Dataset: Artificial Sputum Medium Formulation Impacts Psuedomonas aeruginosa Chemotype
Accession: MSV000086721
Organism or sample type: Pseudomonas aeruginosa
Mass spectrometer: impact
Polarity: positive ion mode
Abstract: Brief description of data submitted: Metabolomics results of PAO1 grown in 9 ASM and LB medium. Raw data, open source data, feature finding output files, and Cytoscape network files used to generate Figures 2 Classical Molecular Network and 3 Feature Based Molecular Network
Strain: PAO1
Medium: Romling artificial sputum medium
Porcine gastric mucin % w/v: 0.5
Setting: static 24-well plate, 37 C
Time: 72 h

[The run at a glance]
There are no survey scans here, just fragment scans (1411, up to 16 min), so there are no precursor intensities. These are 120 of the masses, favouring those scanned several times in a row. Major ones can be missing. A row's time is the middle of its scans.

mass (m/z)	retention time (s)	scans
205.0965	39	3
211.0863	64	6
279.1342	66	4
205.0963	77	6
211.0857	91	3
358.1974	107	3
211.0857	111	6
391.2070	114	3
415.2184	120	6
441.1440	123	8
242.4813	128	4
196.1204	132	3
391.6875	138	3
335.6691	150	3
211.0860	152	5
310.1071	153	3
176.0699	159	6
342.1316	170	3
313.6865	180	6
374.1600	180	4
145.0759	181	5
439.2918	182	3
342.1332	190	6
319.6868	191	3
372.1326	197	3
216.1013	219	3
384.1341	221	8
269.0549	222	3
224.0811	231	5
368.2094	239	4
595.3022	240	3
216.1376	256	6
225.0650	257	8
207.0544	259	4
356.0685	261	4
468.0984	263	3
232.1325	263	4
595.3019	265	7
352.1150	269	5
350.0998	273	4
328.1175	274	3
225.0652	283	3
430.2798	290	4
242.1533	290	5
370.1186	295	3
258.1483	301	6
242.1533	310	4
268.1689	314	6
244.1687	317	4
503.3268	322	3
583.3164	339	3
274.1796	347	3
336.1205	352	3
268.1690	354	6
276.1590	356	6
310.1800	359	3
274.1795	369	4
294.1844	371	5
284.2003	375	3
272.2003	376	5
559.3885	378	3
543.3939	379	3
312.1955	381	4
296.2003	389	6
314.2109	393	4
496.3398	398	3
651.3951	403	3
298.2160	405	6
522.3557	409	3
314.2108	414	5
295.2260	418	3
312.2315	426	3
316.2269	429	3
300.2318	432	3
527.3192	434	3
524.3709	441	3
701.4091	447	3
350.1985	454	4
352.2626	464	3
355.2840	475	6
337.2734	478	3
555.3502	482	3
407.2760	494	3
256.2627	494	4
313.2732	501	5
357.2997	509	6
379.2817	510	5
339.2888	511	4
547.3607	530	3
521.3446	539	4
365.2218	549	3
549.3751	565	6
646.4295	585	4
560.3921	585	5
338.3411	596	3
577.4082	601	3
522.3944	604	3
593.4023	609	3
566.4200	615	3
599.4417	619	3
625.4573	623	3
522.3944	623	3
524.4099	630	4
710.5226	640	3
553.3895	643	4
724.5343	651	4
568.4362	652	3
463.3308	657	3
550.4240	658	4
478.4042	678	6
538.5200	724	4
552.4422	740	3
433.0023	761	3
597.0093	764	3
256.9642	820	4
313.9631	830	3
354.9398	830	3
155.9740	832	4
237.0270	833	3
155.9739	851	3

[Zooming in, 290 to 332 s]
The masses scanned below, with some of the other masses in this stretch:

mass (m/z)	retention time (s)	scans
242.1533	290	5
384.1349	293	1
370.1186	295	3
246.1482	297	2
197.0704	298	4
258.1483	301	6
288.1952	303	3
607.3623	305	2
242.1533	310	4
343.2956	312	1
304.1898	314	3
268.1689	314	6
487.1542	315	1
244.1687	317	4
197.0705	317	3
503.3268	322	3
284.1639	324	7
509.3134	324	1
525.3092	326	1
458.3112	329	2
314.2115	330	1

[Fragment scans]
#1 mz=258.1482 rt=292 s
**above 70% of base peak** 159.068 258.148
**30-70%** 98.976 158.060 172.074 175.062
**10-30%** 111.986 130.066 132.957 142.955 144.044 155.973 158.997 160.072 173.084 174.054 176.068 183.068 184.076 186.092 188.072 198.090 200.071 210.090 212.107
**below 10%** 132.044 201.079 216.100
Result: Likely formula C16H19NO2 ([M+H]+, ion C16H20NO2+).
Annotated peaks: 258.148 C16H20NO2+ precursor | 216.100 C13H14NO2+ loss of C3H6 | 212.107 C14H14NO+ loss of C2H6O | 210.090 C14H12NO+ | 200.071 C12H10NO2+ loss of C4H10 | 198.090 C13H12NO+ loss of C3H8O | 188.072 C11H10NO2+ loss of C5H10 | 186.092 C12H12NO+ loss of C4H8O | 184.076 C12H10NO+ loss of C4H10O | 174.054 C10H8NO2+ loss of C6H12 | 172.074 C11H10NO+ loss of C5H10O | 158.060 C10H8NO+ loss of C6H12O | 144.044 C9H6NO+ loss of C7H14O | 132.044 C8H6NO+ loss of C8H14O | 130.066 C9H8N+ loss of C7H12O2

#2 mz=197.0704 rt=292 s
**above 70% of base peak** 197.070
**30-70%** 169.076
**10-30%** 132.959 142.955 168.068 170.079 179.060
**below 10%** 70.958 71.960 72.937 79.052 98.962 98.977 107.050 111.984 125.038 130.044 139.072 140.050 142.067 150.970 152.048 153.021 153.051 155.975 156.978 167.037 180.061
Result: Likely formula C12H8N2O ([M+H]+, ion C12H9N2O+).
Annotated peaks: 197.070 C12H9N2O+ precursor | 179.060 C12H7N2+ loss of H2O | 169.076 C11H9N2+ loss of CO | 140.050 C10H6N+ loss of C2H3NO
Candidates for C12H8N2O [M+H]+, with the chance of each: 2-Phenazinol, O=c1ccc2nc3ccccc3[nH]c-2c1, p=40% | 1H-benzo[b][1,5]naphthyridin-2-one, O=c1ccc2nc3ccccc3cc2[nH]1, p=7% | other, p=53%

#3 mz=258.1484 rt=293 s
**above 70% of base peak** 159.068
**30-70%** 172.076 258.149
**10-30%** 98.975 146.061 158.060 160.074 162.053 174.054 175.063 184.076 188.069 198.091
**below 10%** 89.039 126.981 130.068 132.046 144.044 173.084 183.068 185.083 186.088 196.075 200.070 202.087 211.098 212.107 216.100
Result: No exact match. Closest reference: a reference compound, CCCCCC=CCc1c(C)c(O)c2ccccc2[n+]1[O-] ([M+H]+ 286.1802), shifted by -28.0313 (-C2H4). (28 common, 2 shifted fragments) So [M+H]+ of C16H19NO2. The formula is firmer than the structure.
Annotated peaks: 258.149 C16H20NO2+ precursor | 212.107 C14H14NO+ loss of C2H6O | 202.087 C12H12NO2+ loss of C4H8 | 198.091 C13H12NO+ loss of C3H8O | 196.075 C13H10NO+ | 188.069 C11H10NO2+ loss of C5H10 | 184.076 C12H10NO+ loss of C4H10O | 174.054 C10H8NO2+ loss of C6H12 | 172.076 C11H10NO+ loss of C5H10O | 158.060 C10H8NO+ loss of C6H12O | 146.061 C9H8NO+ loss of C7H12O | 144.044 C9H6NO+ loss of C7H14O

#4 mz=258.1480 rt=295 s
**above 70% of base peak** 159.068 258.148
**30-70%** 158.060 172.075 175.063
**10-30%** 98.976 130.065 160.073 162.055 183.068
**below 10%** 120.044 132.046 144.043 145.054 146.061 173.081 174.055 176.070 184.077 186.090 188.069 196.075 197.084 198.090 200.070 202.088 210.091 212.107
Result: Level 3: related to the [M+H]+ ion of a known compound, CCCCCC=CCc1c(C)c(O)c2ccccc2[n+]1[O-], with -C2H4 (-28.0313 Da). (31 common, 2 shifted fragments) That gives C16H19NO2 ([M+H]+). The link is tentative.
Annotated peaks: 258.148 C16H20NO2+ precursor | 212.107 C14H14NO+ loss of C2H6O | 210.091 C14H12NO+ | 198.090 C13H12NO+ loss of C3H8O | 196.075 C13H10NO+ | 188.069 C11H10NO2+ loss of C5H10 | 186.090 C12H12NO+ loss of C4H8O | 184.077 C12H10NO+ loss of C4H10O | 176.070 C10H10NO2+ loss of C6H10 | 174.055 C10H8NO2+ loss of C6H12 | 172.075 C11H10NO+ loss of C5H10O | 162.055 C9H8NO2+ loss of C7H12 | 158.060 C10H8NO+ loss of C6H12O | 144.043 C9H6NO+ loss of C7H14O | 130.065 C9H8N+ loss of C7H12O2 | 120.044 C7H6NO+ loss of C9H14O

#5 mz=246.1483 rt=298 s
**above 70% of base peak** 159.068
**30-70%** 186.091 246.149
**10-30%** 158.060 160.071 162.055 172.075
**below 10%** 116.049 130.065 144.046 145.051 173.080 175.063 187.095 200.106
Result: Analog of HHQ (CCCCCCCc1cc(=O)c2ccccc2[nH]1); mass difference +1.9793, +O -CH2. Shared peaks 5, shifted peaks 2. So [M+H]+ of C15H19NO2. Treat the relationship as a lead only.
Annotated peaks: 246.149 C15H20NO2+ precursor | 186.091 C12H12NO+ loss of C3H8O | 172.075 C11H10NO+ loss of C4H10O | 162.055 C9H8NO2+ loss of C6H12 | 158.060 C10H8NO+ loss of C5H12O | 130.065 C9H8N+ loss of C6H12O2

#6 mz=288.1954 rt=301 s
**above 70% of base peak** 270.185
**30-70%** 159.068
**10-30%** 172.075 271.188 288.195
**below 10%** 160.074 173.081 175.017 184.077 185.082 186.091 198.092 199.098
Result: Ion formula C18H26NO2+; adduct and structure open.
Annotated peaks: 288.195 C18H26NO2+ precursor | 270.185 C18H24NO+ loss of H2O | 186.091 C12H12NO+ loss of C6H14O | 172.075 C11H10NO+ loss of C7H16O

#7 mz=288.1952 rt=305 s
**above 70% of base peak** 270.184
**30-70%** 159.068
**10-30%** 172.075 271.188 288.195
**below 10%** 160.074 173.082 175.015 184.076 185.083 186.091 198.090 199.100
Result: Ion formula C18H26NO2+; adduct and structure open.
Annotated peaks: 288.195 C18H26NO2+ precursor | 270.184 C18H24NO+ loss of H2O | 172.075 C11H10NO+ loss of C7H16O

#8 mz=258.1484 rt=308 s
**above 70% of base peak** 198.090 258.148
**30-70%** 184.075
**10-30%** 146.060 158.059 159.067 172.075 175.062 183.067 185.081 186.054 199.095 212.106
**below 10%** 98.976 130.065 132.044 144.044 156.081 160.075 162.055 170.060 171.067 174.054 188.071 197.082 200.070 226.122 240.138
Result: C16H20NO2+ fits the precursor's mass; [M+H]+ of C16H19NO2. Structure not assigned.
Annotated peaks: 258.148 C16H20NO2+ precursor | 240.138 C16H18NO+ loss of H2O | 226.122 C15H16NO+ loss of CH4O | 212.106 C14H14NO+ loss of C2H6O | 198.090 C13H12NO+ loss of C3H8O | 188.071 C11H10NO2+ loss of C5H10 | 186.054 C11H8NO2+ loss of C5H12 | 184.075 C12H10NO+ loss of C4H10O | 174.054 C10H8NO2+ loss of C6H12 | 172.075 C11H10NO+ loss of C5H10O | 162.055 C9H8NO2+ loss of C7H12 | 160.075 C10H10NO+ loss of C6H10O | 158.059 C10H8NO+ loss of C6H12O | 156.081 C11H10N+ loss of C5H10O2 | 146.060 C9H8NO+ loss of C7H12O | 144.044 C9H6NO+ loss of C7H14O | 132.044 C8H6NO+ loss of C8H14O | 130.065 C9H8N+ loss of C7H12O2

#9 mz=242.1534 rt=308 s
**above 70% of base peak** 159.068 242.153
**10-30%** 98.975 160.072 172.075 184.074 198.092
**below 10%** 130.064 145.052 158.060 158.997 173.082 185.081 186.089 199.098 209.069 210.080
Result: Ion formula C16H20NO+; adduct and structure open. Likely class: Quinolines and derivatives.
Annotated peaks: 242.153 C16H20NO+ precursor | 198.092 C13H12NO+ loss of C3H8 | 172.075 C11H10NO+ loss of C5H10 | 158.060 C10H8NO+ loss of C6H12

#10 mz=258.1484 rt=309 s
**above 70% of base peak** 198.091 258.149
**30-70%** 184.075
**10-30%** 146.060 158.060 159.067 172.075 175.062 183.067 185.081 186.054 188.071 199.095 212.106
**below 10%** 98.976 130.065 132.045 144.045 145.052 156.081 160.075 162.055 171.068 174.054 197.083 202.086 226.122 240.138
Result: Level 3: related to the [M+H]+ ion of a known compound, CCCCCC=CCc1c(C)c(O)c2ccccc2[n+]1[O-], with -C2H4 (-28.0313 Da). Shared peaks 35, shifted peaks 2. Likely C16H19NO2, observed as [M+H]+.
Annotated peaks: 258.149 C16H20NO2+ precursor | 240.138 C16H18NO+ loss of H2O | 226.122 C15H16NO+ loss of CH4O | 212.106 C14H14NO+ loss of C2H6O | 202.086 C12H12NO2+ loss of C4H8 | 198.091 C13H12NO+ loss of C3H8O | 188.071 C11H10NO2+ loss of C5H10 | 186.054 C11H8NO2+ loss of C5H12 | 184.075 C12H10NO+ loss of C4H10O | 174.054 C10H8NO2+ loss of C6H12 | 172.075 C11H10NO+ loss of C5H10O | 162.055 C9H8NO2+ loss of C7H12 | 160.075 C10H10NO+ loss of C6H10O | 158.060 C10H8NO+ loss of C6H12O | 156.081 C11H10N+ loss of C5H10O2 | 146.060 C9H8NO+ loss of C7H12O | 144.045 C9H6NO+ loss of C7H14O | 132.045 C8H6NO+ loss of C8H14O | 130.065 C9H8N+ loss of C7H12O2

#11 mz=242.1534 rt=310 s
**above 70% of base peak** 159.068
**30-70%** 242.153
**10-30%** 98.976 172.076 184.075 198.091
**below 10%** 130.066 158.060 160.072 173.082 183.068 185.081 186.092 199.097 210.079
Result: Ion formula C16H20NO+; adduct and structure open.
Annotated peaks: 242.153 C16H20NO+ precursor | 198.091 C13H12NO+ loss of C3H8 | 186.092 C12H12NO+ loss of C4H8 | 184.075 C12H10NO+ loss of C4H10 | 172.076 C11H10NO+ loss of C5H10 | 158.060 C10H8NO+ loss of C6H12 | 130.066 C9H8N+ loss of C7H12O

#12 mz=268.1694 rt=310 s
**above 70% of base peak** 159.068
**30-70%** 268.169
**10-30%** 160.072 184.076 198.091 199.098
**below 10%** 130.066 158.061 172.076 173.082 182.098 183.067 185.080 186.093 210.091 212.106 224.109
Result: Likely formula C18H21NO ([M+H]+, ion C18H22NO+). Likely class: Quinolines and derivatives.
Annotated peaks: 268.169 C18H22NO+ precursor | 198.091 C13H12NO+ loss of C5H10 | 186.093 C12H12NO+ loss of C6H10 | 184.076 C12H10NO+ loss of C6H12 | 172.076 C11H10NO+ loss of C7H12

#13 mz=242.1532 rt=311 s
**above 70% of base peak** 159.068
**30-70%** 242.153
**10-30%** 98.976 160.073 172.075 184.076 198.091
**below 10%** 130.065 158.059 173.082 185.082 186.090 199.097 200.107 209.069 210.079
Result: Ion formula C16H20NO+; adduct and structure open.
Annotated peaks: 242.153 C16H20NO+ precursor | 198.091 C13H12NO+ loss of C3H8 | 186.090 C12H12NO+ loss of C4H8 | 184.076 C12H10NO+ loss of C4H10 | 172.075 C11H10NO+ loss of C5H10 | 158.059 C10H8NO+ loss of C6H12 | 130.065 C9H8N+ loss of C7H12O

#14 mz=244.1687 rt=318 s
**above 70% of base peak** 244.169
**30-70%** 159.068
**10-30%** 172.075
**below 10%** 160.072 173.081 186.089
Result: C16H21NO, seen as [M+H]+; assigned to HHQ, CCCCCCCc1cc(=O)c2ccccc2[nH]1.
Annotated peaks: 244.169 C16H22NO+ precursor | 172.075 C11H10NO+ (piece *CCc1cc(=O)c2ccccc2[nH]1)
Candidates for C16H21NO [M+H]+, with the chance of each: HHQ, CCCCCCCc1cc(=O)c2ccccc2[nH]1, p=100% | other, p=0%

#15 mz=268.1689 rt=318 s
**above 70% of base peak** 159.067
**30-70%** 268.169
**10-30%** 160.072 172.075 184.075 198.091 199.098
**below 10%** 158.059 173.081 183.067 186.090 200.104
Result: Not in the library, but it fragments like 2-(hept-2-en-1-yl)quinolin-4(1H)-one (CCCCC=CCc1cc(=O)c2ccccc2[nH]1) offset by +26.0157 = +C2H2. (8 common, 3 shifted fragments) That gives C18H21NO ([M+H]+). Likely change: C2H2 more (two carbons and a double bond). The link is tentative.
Annotated peaks: 268.169 C18H22NO+ precursor | 198.091 C13H12NO+ loss of C5H10 | 186.090 C12H12NO+ loss of C6H10 | 184.075 C12H10NO+ loss of C6H12 | 172.075 C11H10NO+ loss of C7H12 | 158.059 C10H8NO+ loss of C8H14

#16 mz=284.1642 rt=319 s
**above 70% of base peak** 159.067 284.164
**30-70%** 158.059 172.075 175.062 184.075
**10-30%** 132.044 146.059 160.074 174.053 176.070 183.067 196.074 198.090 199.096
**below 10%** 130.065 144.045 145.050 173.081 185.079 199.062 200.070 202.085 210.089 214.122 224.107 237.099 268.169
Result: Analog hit: a known compound | CCCCCC=CCc1c(C)c(O)c2ccccc2[n+]1[O-] | [M+H]+ | delta -2.0157 | -H2. 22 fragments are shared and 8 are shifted. So [M+H]+ of C18H21NO2. Most simply two fewer hydrogens (one more ring or double bond), position undetermined. The formula is firmer than the structure.
Annotated peaks: 284.164 C18H22NO2+ precursor | 224.107 C15H14NO+ loss of C3H8O | 202.085 C12H12NO2+ loss of C6H10 | 200.070 C12H10NO2+ loss of C6H12 | 198.090 C13H12NO+ loss of C5H10O | 196.074 C13H10NO+ loss of C5H12O | 184.075 C12H10NO+ loss of C6H12O | 176.070 C10H10NO2+ loss of C8H12 | 172.075 C11H10NO+ loss of C7H12O | 158.059 C10H8NO+ loss of C8H14O | 146.059 C9H8NO+ loss of C9H14O | 144.045 C9H6NO+ loss of C9H16O | 132.044 C8H6NO+ loss of C10H16O | 130.065 C9H8N+ loss of C9H14O2

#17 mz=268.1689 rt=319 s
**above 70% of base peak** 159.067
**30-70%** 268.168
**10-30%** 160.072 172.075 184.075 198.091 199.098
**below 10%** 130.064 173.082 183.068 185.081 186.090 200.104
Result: Likely formula C18H21NO ([M+H]+, ion C18H22NO+).
Annotated peaks: 268.168 C18H22NO+ precursor | 198.091 C13H12NO+ loss of C5H10 | 184.075 C12H10NO+ loss of C6H12 | 172.075 C11H10NO+ loss of C7H12

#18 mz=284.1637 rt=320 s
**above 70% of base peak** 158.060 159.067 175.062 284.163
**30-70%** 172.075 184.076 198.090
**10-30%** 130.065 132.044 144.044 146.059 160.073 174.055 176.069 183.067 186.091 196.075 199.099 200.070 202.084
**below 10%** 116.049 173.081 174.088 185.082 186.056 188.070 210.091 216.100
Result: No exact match. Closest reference: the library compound, CCCCCC=CCc1c(C)c(O)c2ccccc2[n+]1[O-] ([M+H]+ 286.1802), shifted by -2.0157 (-H2). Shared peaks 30, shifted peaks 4. So [M+H]+ of C18H21NO2. Reads as two fewer hydrogens (one more ring or double bond). The formula is firmer than the structure.
Annotated peaks: 284.163 C18H22NO2+ precursor | 216.100 C13H14NO2+ loss of C5H8 | 210.091 C14H12NO+ loss of C4H10O | 200.070 C12H10NO2+ loss of C6H12 | 198.090 C13H12NO+ loss of C5H10O | 196.075 C13H10NO+ loss of C5H12O | 188.070 C11H10NO2+ loss of C7H12 | 186.091 C12H12NO+ loss of C6H10O | 186.056 C11H8NO2+ loss of C7H14 | 184.076 C12H10NO+ loss of C6H12O | 174.055 C10H8NO2+ loss of C8H14 | 172.075 C11H10NO+ loss of C7H12O | 158.060 C10H8NO+ loss of C8H14O | 146.059 C9H8NO+ loss of C9H14O | 144.044 C9H6NO+ loss of C9H16O | 132.044 C8H6NO+ loss of C10H16O | 130.065 C9H8N+ loss of C9H14O2 | 116.049 C8H6N+ loss of C10H16O2

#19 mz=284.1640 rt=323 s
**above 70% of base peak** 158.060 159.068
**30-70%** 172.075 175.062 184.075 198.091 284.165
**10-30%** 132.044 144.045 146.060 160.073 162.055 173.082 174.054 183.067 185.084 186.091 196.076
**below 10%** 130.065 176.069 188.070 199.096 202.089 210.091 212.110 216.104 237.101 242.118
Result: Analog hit: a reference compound | CCCCCC=CCc1c(C)c(O)c2ccccc2[n+]1[O-] | [M+H]+ | delta -2.0157 | -H2. 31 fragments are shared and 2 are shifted. So [M+H]+ of C18H21NO2. Reads as two fewer hydrogens (one more ring or double bond). Treat the relationship as a lead only.
Annotated peaks: 284.165 C18H22NO2+ precursor | 210.091 C14H12NO+ loss of C4H10O | 198.091 C13H12NO+ loss of C5H10O | 196.076 C13H10NO+ loss of C5H12O | 188.070 C11H10NO2+ loss of C7H12 | 186.091 C12H12NO+ loss of C6H10O | 184.075 C12H10NO+ loss of C6H12O | 174.054 C10H8NO2+ loss of C8H14 | 172.075 C11H10NO+ loss of C7H12O | 162.055 C9H8NO2+ loss of C9H14 | 158.060 C10H8NO+ loss of C8H14O | 146.060 C9H8NO+ loss of C9H14O | 144.045 C9H6NO+ loss of C9H16O | 132.044 C8H6NO+ loss of C10H16O | 130.065 C9H8N+ loss of C9H14O2

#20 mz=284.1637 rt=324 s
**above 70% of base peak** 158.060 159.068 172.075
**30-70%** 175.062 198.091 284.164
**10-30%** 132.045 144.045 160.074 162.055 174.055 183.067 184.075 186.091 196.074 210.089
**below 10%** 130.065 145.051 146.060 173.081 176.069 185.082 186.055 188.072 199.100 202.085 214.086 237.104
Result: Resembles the [M+H]+ spectrum of a known compound (CCCCCC=CCc1c(C)c(O)c2ccccc2[n+]1[O-], m/z 286.1802); the precursor differs by -H2. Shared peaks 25, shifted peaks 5. Ion C18H22NO2+, neutral C18H21NO2. Most simply two fewer hydrogens (one more ring or double bond), position undetermined. Treat the relationship as a lead only.
Annotated peaks: 284.164 C18H22NO2+ precursor | 214.086 C13H12NO2+ loss of C5H10 | 210.089 C14H12NO+ loss of C4H10O | 202.085 C12H12NO2+ loss of C6H10 | 198.091 C13H12NO+ loss of C5H10O | 196.074 C13H10NO+ loss of C5H12O | 188.072 C11H10NO2+ loss of C7H12 | 186.091 C12H12NO+ loss of C6H10O | 186.055 C11H8NO2+ loss of C7H14 | 184.075 C12H10NO+ loss of C6H12O | 174.055 C10H8NO2+ loss of C8H14 | 172.075 C11H10NO+ loss of C7H12O | 162.055 C9H8NO2+ loss of C9H14 | 158.060 C10H8NO+ loss of C8H14O | 146.060 C9H8NO+ loss of C9H14O | 144.045 C9H6NO+ loss of C9H16O | 132.045 C8H6NO+ loss of C10H16O | 130.065 C9H8N+ loss of C9H14O2

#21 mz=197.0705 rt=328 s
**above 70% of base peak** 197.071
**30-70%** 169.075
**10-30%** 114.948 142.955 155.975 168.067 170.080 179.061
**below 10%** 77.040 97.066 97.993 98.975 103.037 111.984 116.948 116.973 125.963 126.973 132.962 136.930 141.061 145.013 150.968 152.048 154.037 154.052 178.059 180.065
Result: Likely formula C12H8N2O ([M+H]+, ion C12H9N2O+).
Annotated peaks: 197.071 C12H9N2O+ precursor | 179.061 C12H7N2+ loss of H2O | 169.075 C11H9N2+ loss of CO
Candidates for C12H8N2O [M+H]+, with the chance of each: 2-Phenazinol, O=c1ccc2nc3ccccc3[nH]c-2c1, p=23% | other, p=77%

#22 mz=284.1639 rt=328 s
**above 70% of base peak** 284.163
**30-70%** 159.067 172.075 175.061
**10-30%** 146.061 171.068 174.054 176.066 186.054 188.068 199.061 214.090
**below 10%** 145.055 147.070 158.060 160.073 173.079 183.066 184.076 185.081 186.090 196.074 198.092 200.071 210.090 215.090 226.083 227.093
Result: Ion formula C18H22NO2+; adduct and structure open.
Annotated peaks: 284.163 C18H22NO2+ precursor | 210.090 C14H12NO+ loss of C4H10O | 200.071 C12H10NO2+ loss of C6H12 | 198.092 C13H12NO+ loss of C5H10O | 186.090 C12H12NO+ loss of C6H10O | 186.054 C11H8NO2+ loss of C7H14 | 184.076 C12H10NO+ loss of C6H12O | 174.054 C10H8NO2+ loss of C8H14 | 172.075 C11H10NO+ loss of C7H12O | 158.060 C10H8NO+ loss of C8H14O | 146.061 C9H8NO+ loss of C9H14O

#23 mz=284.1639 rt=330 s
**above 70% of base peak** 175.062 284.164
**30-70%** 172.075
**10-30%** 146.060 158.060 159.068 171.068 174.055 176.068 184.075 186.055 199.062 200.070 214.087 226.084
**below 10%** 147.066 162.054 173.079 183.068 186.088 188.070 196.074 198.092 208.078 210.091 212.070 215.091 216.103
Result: Ion formula C18H22NO2+; adduct and structure open.
Annotated peaks: 284.164 C18H22NO2+ precursor | 216.103 C13H14NO2+ loss of C5H8 | 214.087 C13H12NO2+ loss of C5H10 | 212.070 C13H10NO2+ loss of C5H12 | 210.091 C14H12NO+ loss of C4H10O | 200.070 C12H10NO2+ loss of C6H12 | 198.092 C13H12NO+ loss of C5H10O | 188.070 C11H10NO2+ loss of C7H12 | 186.055 C11H8NO2+ loss of C7H14 | 184.075 C12H10NO+ loss of C6H12O | 174.055 C10H8NO2+ loss of C8H14 | 172.075 C11H10NO+ loss of C7H12O | 162.054 C9H8NO2+ loss of C9H14 | 158.060 C10H8NO+ loss of C8H14O | 146.060 C9H8NO+ loss of C9H14O
Candidates for C18H21NO2 [M+H]+, with the chance of each: CCCCCC=CC=Cc1cc(=O)c2ccccc2n1O (in silico), p=16% | other, p=84%

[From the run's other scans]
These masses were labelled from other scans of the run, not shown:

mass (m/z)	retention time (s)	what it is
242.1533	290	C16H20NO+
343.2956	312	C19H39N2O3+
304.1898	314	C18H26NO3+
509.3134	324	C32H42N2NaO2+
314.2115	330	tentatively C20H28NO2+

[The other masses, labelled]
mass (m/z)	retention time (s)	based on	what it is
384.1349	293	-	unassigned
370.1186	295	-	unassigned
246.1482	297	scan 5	probably C15H19NO2 [M+H]+
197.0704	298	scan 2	probably C12H8N2O [M+H]+
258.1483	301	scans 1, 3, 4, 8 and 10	probably C16H19NO2 [M+H]+
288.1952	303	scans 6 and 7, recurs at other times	C18H26NO2+ (perhaps background, or a peak's tail)
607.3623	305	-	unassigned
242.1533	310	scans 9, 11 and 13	C16H20NO+
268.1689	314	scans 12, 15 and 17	probably C18H21NO [M+H]+
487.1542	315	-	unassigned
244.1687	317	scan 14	HHQ, C16H21NO [M+H]+
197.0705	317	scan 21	probably C12H8N2O [M+H]+
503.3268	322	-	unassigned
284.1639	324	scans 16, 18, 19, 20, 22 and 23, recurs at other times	probably C18H21NO2 [M+H]+ (perhaps background, or a peak's tail)
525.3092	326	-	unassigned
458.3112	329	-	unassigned